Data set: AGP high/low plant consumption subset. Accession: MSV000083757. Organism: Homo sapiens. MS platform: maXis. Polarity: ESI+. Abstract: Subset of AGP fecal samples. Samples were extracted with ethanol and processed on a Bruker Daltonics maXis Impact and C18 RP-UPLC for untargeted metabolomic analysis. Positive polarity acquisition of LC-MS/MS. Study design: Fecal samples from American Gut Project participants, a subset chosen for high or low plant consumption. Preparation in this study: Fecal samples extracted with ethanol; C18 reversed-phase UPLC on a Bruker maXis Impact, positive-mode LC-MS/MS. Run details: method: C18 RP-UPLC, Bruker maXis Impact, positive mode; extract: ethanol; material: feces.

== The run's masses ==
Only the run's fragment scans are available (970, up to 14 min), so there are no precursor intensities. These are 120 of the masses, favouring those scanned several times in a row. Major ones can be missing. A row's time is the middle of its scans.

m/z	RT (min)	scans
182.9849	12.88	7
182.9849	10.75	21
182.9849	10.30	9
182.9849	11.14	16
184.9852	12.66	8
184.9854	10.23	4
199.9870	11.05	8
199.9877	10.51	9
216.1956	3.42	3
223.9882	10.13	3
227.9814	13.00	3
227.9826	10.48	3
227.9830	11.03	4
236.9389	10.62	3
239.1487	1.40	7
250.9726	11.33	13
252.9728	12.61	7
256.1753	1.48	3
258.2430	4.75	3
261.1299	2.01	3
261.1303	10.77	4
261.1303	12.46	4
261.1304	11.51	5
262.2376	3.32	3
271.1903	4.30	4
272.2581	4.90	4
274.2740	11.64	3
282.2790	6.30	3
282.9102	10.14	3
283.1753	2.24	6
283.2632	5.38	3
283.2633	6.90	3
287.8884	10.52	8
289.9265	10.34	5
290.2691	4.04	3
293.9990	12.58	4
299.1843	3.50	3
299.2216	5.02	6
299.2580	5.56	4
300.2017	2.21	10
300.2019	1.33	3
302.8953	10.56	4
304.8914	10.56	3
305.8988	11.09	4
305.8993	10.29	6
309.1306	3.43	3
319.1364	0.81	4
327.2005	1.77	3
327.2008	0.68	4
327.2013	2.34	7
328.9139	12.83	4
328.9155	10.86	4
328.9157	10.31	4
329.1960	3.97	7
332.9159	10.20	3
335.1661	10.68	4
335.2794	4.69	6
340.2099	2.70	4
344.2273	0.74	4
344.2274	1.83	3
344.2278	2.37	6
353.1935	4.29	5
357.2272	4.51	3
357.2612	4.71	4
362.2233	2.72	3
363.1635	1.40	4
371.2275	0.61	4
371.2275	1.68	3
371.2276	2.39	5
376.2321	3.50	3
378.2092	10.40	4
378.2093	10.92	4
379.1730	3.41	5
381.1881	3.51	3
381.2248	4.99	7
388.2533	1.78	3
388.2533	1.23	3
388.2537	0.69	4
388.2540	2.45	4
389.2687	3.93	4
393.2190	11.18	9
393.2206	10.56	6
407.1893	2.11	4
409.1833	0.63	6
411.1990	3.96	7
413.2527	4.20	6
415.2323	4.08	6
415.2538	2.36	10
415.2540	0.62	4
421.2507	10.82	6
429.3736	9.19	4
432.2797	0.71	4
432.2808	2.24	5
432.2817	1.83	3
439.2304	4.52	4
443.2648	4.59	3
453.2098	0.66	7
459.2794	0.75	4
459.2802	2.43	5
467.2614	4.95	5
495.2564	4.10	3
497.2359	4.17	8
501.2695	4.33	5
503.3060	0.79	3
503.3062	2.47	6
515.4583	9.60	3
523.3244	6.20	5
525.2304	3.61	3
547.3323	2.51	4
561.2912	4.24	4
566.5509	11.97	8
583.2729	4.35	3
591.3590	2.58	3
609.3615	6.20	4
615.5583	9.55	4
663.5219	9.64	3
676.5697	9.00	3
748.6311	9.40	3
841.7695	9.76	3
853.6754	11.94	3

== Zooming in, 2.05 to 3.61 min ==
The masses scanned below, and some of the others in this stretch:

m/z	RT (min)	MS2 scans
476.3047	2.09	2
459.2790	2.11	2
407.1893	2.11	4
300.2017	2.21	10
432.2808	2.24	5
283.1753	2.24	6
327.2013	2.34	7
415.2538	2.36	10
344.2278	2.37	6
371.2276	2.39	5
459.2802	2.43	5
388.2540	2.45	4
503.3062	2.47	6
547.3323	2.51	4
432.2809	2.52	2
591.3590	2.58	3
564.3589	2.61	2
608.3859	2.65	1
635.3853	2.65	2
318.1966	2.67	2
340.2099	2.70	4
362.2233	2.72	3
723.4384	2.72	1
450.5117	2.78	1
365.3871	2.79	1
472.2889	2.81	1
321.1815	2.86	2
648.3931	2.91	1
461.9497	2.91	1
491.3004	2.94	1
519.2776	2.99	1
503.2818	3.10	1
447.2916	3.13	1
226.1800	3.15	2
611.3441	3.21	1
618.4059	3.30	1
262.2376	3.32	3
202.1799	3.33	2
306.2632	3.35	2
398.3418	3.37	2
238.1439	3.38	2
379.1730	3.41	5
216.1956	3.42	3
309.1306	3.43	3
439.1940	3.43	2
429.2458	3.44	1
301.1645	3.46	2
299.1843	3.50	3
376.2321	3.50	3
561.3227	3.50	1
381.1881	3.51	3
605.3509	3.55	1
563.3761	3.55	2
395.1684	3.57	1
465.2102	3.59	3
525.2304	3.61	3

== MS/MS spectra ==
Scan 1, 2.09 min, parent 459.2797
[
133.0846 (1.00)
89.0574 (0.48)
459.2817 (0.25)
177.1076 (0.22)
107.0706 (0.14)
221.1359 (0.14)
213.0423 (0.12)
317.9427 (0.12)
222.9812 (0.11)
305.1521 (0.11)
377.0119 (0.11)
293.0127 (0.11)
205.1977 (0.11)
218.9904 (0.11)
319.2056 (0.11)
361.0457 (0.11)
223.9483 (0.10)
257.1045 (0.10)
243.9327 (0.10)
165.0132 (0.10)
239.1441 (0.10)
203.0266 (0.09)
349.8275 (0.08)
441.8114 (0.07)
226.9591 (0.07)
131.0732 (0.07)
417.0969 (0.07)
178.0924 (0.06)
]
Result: [M+H]+ of C20H42O11, probably decaethylene glycol, OCCOCCOCCOCCOCCOCCOCCOCCOCCOCCO. Some main peaks are unassigned, so the spectrum may be mixed.

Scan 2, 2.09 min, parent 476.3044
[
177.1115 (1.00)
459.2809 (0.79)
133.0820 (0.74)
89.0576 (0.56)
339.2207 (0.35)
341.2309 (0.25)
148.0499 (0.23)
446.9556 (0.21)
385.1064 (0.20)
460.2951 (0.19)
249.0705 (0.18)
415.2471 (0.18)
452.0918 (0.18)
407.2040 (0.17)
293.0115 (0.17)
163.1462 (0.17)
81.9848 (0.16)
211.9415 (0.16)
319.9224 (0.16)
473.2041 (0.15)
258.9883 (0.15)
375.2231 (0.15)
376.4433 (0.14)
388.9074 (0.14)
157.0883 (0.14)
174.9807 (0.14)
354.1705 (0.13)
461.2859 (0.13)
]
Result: Comes out with scan 1, and the two masses fit one molecule, C20H42O11, as [M+H]+ there and [M+NH4]+ here. [M+NH4]+ of C20H42O11, probably decaethylene glycol, OCCOCCOCCOCCOCCOCCOCCOCCOCCOCCO. Some main peaks are unassigned, so the spectrum may be mixed.

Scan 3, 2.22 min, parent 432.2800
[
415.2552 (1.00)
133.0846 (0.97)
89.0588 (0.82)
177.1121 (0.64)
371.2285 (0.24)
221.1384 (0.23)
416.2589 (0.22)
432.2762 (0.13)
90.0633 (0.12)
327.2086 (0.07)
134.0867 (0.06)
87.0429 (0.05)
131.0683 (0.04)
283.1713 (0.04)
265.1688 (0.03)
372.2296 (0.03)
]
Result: Ion formula C18H42NO10+; adduct and structure open. This ion alone may not settle the call.

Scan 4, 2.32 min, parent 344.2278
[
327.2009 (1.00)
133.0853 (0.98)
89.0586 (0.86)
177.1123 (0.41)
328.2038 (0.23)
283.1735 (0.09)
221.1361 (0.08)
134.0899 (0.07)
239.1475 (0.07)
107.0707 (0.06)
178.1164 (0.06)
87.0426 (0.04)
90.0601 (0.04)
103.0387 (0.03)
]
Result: Assigned ions: 327.2009 C14H31O8+, 283.1735 C12H27O7+, 133.0853 C6H13O3+, 89.0586 C4H9O2+. [M+NH4]+ of C14H30O8, probably heptaethylene glycol, OCCOCCOCCOCCOCCOCCOCCO. Likely class: Organooxygen compounds.
Chance of each structure for C14H30O8 [M+NH4]+: heptaethylene glycol, OCCOCCOCCOCCOCCOCCOCCO 77% | other 23%

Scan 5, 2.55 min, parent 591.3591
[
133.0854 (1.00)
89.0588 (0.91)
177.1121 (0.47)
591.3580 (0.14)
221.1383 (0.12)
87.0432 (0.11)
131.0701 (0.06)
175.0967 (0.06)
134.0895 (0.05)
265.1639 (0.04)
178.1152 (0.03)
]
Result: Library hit: HO-PEG13-OH; C26H54O14; [M+H]+; OCCOCCOCCOCCOCCOCCOCCOCCOCCOCCOCCOCCOCCO.

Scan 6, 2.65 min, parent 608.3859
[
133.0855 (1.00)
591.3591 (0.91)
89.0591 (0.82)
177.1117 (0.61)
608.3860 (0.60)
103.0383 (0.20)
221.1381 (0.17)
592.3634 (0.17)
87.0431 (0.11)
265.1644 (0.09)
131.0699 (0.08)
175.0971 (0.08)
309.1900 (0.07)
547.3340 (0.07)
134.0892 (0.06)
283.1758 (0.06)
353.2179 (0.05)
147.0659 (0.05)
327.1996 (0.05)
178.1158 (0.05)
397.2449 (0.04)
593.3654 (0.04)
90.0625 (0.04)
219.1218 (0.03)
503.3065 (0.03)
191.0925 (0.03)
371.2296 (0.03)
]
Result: Appears at about the same time as scan 5, and the two masses fit one molecule, C26H54O14, as [M+H]+ there and [M+NH4]+ here. Going by this scan only: Low-mass fragments fit 133.0855 C6H13O3+, 131.0699 C6H11O3+, 103.0383 C4H7O3+, 89.0591 C4H9O2+, 87.0431 C4H7O2+. Possible markers: 133.0855 (polyethylene glycol unit), 89.0591 (polyethylene glycol unit).

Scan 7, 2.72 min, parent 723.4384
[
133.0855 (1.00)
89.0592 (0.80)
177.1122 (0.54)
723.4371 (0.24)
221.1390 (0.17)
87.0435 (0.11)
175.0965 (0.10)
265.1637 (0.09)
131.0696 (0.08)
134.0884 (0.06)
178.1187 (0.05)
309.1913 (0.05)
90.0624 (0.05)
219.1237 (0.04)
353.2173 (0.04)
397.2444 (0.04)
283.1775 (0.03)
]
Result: [M+H]+ of C32H66O17; best candidate, uncertain: HO-PEG16-OH, OCCOCCOCCOCCOCCOCCOCCOCCOCCOCCOCCOCCOCCOCCOCCOCCO.
Chance of each structure for C32H66O17 [M+H]+: HO-PEG16-OH, OCCOCCOCCOCCOCCOCCOCCOCCOCCOCCOCCOCCOCCOCCOCCOCCO 70% | other 30%

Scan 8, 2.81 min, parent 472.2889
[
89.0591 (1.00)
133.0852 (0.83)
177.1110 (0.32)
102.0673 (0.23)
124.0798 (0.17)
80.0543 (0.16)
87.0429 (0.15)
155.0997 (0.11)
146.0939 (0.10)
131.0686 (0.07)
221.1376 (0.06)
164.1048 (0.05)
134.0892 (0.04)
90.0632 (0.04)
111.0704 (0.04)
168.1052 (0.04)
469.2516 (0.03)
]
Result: Low-mass fragments fit 89.0591 C4H9O2+, 87.0429 C4H7O2+. Possible markers: 89.0591 (polyethylene glycol unit).

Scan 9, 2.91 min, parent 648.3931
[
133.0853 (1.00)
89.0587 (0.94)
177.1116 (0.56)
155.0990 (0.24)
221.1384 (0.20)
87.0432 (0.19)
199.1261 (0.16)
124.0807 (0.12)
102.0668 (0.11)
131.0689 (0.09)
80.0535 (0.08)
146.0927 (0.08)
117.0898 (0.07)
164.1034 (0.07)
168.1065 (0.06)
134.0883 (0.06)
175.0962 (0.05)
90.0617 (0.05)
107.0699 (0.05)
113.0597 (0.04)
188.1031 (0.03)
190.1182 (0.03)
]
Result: Low-mass fragments fit 133.0853 C6H13O3+, 89.0587 C4H9O2+, 87.0432 C4H7O2+. Possible markers: 133.0853 (polyethylene glycol unit), 89.0587 (polyethylene glycol unit).

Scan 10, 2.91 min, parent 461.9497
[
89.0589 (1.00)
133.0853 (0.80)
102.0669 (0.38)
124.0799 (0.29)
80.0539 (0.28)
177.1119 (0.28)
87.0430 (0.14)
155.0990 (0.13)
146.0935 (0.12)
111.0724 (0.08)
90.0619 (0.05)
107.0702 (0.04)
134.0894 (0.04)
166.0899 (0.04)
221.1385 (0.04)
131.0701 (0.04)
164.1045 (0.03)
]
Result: Low-mass fragments fit 133.0853 C6H13O3+, 89.0589 C4H9O2+, 87.0430 C4H7O2+. Possible markers: 133.0853 (polyethylene glycol unit), 89.0589 (polyethylene glycol unit).

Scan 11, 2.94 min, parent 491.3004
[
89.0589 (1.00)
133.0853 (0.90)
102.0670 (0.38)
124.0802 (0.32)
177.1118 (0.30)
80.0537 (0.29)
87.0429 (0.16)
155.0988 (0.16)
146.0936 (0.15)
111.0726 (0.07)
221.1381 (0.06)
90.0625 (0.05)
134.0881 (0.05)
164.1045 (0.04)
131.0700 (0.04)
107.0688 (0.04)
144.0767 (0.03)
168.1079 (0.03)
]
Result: Low-mass fragments fit 133.0853 C6H13O3+, 89.0589 C4H9O2+, 87.0429 C4H7O2+. Possible markers: 133.0853 (polyethylene glycol unit), 89.0589 (polyethylene glycol unit).

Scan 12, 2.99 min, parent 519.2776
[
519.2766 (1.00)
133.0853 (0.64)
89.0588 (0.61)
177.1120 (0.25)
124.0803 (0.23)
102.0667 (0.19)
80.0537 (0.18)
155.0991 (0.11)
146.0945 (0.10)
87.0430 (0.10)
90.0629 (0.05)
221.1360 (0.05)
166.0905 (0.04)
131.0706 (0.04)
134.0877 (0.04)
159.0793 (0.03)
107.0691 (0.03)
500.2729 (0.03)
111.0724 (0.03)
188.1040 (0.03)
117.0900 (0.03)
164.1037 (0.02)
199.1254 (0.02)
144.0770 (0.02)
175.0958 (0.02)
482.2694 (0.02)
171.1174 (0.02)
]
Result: Likely formula C23H44O11 ([M+Na]+, ion C23H44NaO11+). This ion alone may not settle the call.

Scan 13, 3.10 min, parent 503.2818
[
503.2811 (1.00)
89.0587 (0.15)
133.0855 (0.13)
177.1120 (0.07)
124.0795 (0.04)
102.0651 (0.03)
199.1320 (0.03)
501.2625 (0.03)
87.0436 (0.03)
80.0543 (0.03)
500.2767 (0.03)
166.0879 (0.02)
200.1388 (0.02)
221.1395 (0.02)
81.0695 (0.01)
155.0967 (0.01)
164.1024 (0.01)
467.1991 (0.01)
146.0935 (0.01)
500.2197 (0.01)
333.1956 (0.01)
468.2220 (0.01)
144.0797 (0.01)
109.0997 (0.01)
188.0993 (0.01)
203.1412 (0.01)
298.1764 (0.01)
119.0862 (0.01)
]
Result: Low-mass fragments fit 133.0855 C6H13O3+, 102.0651 C3H8N3O+, 89.0587 C4H9O2+, 87.0436 C4H7O2+, 81.0695 C6H9+. Possible markers: 133.0855 (polyethylene glycol unit), 89.0587 (polyethylene glycol unit).

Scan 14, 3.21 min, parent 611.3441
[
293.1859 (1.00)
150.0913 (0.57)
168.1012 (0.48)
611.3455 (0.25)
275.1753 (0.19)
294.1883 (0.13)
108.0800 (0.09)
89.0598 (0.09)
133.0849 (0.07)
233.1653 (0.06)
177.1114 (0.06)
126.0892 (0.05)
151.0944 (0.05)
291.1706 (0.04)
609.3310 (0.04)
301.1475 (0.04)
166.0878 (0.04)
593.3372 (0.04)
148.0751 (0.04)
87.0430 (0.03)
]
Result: Likely formula C33H46N4O7 ([M+H]+, ion C33H47N4O7+).

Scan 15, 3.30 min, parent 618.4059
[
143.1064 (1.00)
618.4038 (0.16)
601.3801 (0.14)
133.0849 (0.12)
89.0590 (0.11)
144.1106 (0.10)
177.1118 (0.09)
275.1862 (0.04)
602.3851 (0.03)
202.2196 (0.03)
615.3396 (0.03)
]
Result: Fragment formulas: 143.1064 C8H15O2+, 133.0849 C6H13O3+. [M+NH4]+ of C28H56O13, probably CCCCCC(=O)OCCOCCOCCOCCOCCOCCOCCOCCOCCOCCOCCO.
Chance of each structure for C28H56O13 [M+NH4]+: CCCCCC(=O)OCCOCCOCCOCCOCCOCCOCCOCCOCCOCCOCCO 70% | CCC(C)(C)C(=O)OCCOCCOCCOCCOCCOCCOCCOCCOCCOCCOCCO 3% | other 27%

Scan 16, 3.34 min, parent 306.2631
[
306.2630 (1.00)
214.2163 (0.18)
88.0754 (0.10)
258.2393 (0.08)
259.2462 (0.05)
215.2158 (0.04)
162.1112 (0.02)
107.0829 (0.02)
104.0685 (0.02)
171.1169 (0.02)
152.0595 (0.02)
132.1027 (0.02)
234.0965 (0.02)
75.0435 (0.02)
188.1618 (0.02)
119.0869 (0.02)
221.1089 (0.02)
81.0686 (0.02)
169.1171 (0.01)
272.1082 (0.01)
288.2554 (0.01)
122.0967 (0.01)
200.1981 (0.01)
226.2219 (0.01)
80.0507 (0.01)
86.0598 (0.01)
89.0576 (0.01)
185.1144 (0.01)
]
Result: Fragment formulas: 214.2163 C13H28NO+, 162.1112 C7H16NO3+, 88.0754 C4H10NO+. Best ion formula, uncertain: C16H36NO4+.

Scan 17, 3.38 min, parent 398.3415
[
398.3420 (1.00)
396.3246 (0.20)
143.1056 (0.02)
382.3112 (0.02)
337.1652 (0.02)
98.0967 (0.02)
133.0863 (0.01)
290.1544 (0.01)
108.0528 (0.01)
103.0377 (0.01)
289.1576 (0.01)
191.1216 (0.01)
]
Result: Ion formula C27H44NO+; adduct and structure open. This ion alone may not settle the call.

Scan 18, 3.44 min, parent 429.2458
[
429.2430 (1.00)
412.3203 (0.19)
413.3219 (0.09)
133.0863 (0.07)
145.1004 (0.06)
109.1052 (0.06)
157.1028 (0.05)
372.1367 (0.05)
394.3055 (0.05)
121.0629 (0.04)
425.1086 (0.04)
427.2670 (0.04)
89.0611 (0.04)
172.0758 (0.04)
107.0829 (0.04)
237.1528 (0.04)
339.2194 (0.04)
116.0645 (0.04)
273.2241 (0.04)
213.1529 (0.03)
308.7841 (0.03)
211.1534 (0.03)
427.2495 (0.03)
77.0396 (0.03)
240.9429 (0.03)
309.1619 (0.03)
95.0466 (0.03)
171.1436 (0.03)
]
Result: Low-mass fragments fit 145.1004 C11H13+.

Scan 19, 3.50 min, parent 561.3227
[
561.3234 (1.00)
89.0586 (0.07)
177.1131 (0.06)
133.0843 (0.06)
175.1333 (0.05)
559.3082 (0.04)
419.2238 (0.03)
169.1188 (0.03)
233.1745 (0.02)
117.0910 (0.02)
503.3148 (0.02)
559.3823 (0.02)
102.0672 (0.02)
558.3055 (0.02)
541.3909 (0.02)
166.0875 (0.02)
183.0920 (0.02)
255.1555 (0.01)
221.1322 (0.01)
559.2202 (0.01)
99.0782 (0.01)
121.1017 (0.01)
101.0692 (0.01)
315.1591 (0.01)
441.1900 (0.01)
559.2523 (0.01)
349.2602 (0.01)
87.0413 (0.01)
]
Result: Low-mass fragments fit 117.0910 C6H13O2+, 89.0586 C4H9O2+. Possible markers: 89.0586 (polyethylene glycol unit).

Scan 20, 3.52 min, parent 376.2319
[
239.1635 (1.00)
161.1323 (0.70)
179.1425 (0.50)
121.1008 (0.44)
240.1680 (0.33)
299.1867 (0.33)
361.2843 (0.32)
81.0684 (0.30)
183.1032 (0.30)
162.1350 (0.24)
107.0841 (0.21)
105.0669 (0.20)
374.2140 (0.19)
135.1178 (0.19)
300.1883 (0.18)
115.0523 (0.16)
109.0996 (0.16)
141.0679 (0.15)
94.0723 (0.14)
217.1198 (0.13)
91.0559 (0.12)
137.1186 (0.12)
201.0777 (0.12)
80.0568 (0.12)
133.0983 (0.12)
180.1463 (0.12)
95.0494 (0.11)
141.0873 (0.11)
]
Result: Ion formula C18H34NO7+; adduct and structure open. This scan alone may not settle the call.

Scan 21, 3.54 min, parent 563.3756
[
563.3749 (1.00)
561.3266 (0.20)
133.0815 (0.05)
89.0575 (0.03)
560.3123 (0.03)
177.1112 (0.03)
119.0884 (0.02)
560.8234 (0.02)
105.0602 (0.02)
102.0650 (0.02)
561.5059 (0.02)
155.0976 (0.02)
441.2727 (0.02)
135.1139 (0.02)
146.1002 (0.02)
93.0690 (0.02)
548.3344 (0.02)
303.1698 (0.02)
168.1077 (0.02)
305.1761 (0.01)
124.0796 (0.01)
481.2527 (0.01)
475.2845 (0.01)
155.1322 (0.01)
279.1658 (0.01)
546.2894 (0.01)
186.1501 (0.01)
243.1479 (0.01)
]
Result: Low-mass fragments fit 102.0650 C3H8N3O+, 93.0690 C7H9+.

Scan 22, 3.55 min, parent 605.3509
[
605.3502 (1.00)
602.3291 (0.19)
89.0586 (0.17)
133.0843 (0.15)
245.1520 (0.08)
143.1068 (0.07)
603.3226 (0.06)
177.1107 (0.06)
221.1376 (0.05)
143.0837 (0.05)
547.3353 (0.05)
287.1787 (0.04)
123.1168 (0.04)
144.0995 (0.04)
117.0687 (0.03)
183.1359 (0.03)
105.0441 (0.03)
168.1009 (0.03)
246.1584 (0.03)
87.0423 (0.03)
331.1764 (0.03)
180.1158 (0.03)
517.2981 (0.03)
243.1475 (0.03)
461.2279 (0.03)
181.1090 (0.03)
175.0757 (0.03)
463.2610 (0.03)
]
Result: Low-mass fragments fit 143.1068 C8H15O2+, 123.1168 C9H15+, 117.0687 C9H9+, 105.0441 C6H5N2+, 89.0586 C4H9O2+. Possible markers: 89.0586 (polyethylene glycol unit).

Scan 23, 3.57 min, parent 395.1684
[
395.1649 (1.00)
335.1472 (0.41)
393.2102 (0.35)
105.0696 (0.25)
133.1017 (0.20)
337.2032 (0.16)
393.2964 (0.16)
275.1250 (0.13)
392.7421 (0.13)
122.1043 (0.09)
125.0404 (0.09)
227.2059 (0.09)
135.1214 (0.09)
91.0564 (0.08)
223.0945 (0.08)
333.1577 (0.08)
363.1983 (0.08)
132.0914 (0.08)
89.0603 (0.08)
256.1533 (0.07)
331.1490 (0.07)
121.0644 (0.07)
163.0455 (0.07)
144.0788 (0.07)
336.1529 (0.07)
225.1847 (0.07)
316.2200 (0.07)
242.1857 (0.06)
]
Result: Ion formula C18H28NaO8+; adduct and structure open. This scan alone may not settle the call.

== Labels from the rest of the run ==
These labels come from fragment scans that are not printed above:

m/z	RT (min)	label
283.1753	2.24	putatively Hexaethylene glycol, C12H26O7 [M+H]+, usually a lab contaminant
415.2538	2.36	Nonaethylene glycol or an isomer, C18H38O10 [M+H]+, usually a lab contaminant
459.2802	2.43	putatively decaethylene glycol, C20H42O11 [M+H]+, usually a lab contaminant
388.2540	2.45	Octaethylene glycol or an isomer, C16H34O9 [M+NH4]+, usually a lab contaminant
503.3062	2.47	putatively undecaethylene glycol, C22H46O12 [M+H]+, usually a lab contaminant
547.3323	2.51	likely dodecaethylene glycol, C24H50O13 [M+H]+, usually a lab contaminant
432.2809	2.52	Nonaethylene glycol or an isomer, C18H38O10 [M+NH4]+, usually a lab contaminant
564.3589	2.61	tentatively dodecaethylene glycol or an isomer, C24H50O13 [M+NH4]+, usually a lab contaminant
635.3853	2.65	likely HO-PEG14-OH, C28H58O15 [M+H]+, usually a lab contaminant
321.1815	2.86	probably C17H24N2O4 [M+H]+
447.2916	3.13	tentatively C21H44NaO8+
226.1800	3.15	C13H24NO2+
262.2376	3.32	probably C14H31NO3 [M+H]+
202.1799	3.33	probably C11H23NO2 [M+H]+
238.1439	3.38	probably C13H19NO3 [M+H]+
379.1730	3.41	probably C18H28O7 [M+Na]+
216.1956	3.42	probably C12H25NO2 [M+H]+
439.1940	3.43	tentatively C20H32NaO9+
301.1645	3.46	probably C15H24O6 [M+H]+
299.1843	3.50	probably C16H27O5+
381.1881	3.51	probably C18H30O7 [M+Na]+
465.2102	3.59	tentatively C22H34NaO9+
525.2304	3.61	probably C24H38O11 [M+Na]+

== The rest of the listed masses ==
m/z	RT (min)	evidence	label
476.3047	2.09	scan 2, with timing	probably [M+NH4]+ of the molecule that gives 459.2790 (likely decaethylene glycol), usually a lab contaminant
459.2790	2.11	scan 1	likely decaethylene glycol, C20H42O11 [M+H]+ (the spectrum may be mixed), usually a lab contaminant
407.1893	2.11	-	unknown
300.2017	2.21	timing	probably [M+NH4]+ of the molecule that gives 283.1753 (putatively Hexaethylene glycol), usually a lab contaminant
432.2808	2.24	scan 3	probably C18H42NO10+
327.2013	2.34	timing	probably [M+H]+ of the molecule that gives 344.2278 (likely heptaethylene glycol), usually a lab contaminant
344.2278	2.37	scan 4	likely heptaethylene glycol, C14H30O8 [M+NH4]+, usually a lab contaminant
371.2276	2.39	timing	probably [M+H]+ of the molecule that gives 388.2540 (Octaethylene glycol or an isomer), usually a lab contaminant
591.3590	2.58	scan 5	putatively HO-PEG13-OH, C26H54O14 [M+H]+, usually a lab contaminant
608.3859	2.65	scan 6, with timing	probably [M+NH4]+ of the molecule that gives 591.3590 (putatively HO-PEG13-OH), usually a lab contaminant
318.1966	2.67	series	probably an ethoxylated polymer, one of a series 44.026 Da apart in neutral mass
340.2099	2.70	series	probably an ethoxylated polymer, one of a series 44.026 Da apart in neutral mass
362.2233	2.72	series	probably an ethoxylated polymer, one of a series 44.026 Da apart in neutral mass
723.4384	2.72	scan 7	tentatively HO-PEG16-OH, C32H66O17 [M+H]+, usually a lab contaminant
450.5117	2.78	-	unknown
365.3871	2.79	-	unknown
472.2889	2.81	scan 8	unknown
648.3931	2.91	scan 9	unknown
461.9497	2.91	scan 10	unknown
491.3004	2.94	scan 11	unknown
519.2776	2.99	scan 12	probably C23H44O11 [M+Na]+
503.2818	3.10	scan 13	unknown
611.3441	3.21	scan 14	probably C33H46N4O7 [M+H]+
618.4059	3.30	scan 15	likely CCCCCC(=O)OCCOCCOCCOCCOCCOCCOCCOCCOCCOCCOCCO, C28H56O13 [M+NH4]+, usually a lab contaminant
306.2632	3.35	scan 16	tentatively C16H36NO4+
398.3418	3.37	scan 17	probably C27H44NO+
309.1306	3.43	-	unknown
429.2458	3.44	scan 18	unknown
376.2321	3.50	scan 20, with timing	probably [M+NH4]+ of the molecule that gives 381.1881 (C18H30O7)
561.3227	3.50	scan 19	unknown
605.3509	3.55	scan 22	unknown
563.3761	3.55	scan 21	unknown
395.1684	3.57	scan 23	probably C18H28NaO8+

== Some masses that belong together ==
- At 2.11 min, 2 masses probably come from one molecule, likely decaethylene glycol (C20H42O11), usually a lab contaminant: 459.2790 [M+H]+ and 476.3047 [M+NH4]+.
- At 2.24 min, 2 masses probably come from one molecule, putatively Hexaethylene glycol (C12H26O7), usually a lab contaminant: 283.1753 [M+H]+ and 300.2017 [M+NH4]+.
- At 2.37 min, 2 masses probably come from one molecule, likely heptaethylene glycol (C14H30O8), usually a lab contaminant: 344.2278 [M+NH4]+ and 327.2013 [M+H]+.
- At 2.45 min, 2 masses probably come from one molecule, Octaethylene glycol or an isomer (C16H34O9), usually a lab contaminant: 388.2540 [M+NH4]+ and 371.2276 [M+H]+.
- At 2.58 min, 2 masses probably come from one molecule, putatively HO-PEG13-OH (C26H54O14), usually a lab contaminant: 591.3590 [M+H]+ and 608.3859 [M+NH4]+.
- At 3.51 min, 2 masses probably come from one molecule, C18H30O7: 381.1881 [M+Na]+ and 376.2321 [M+NH4]+.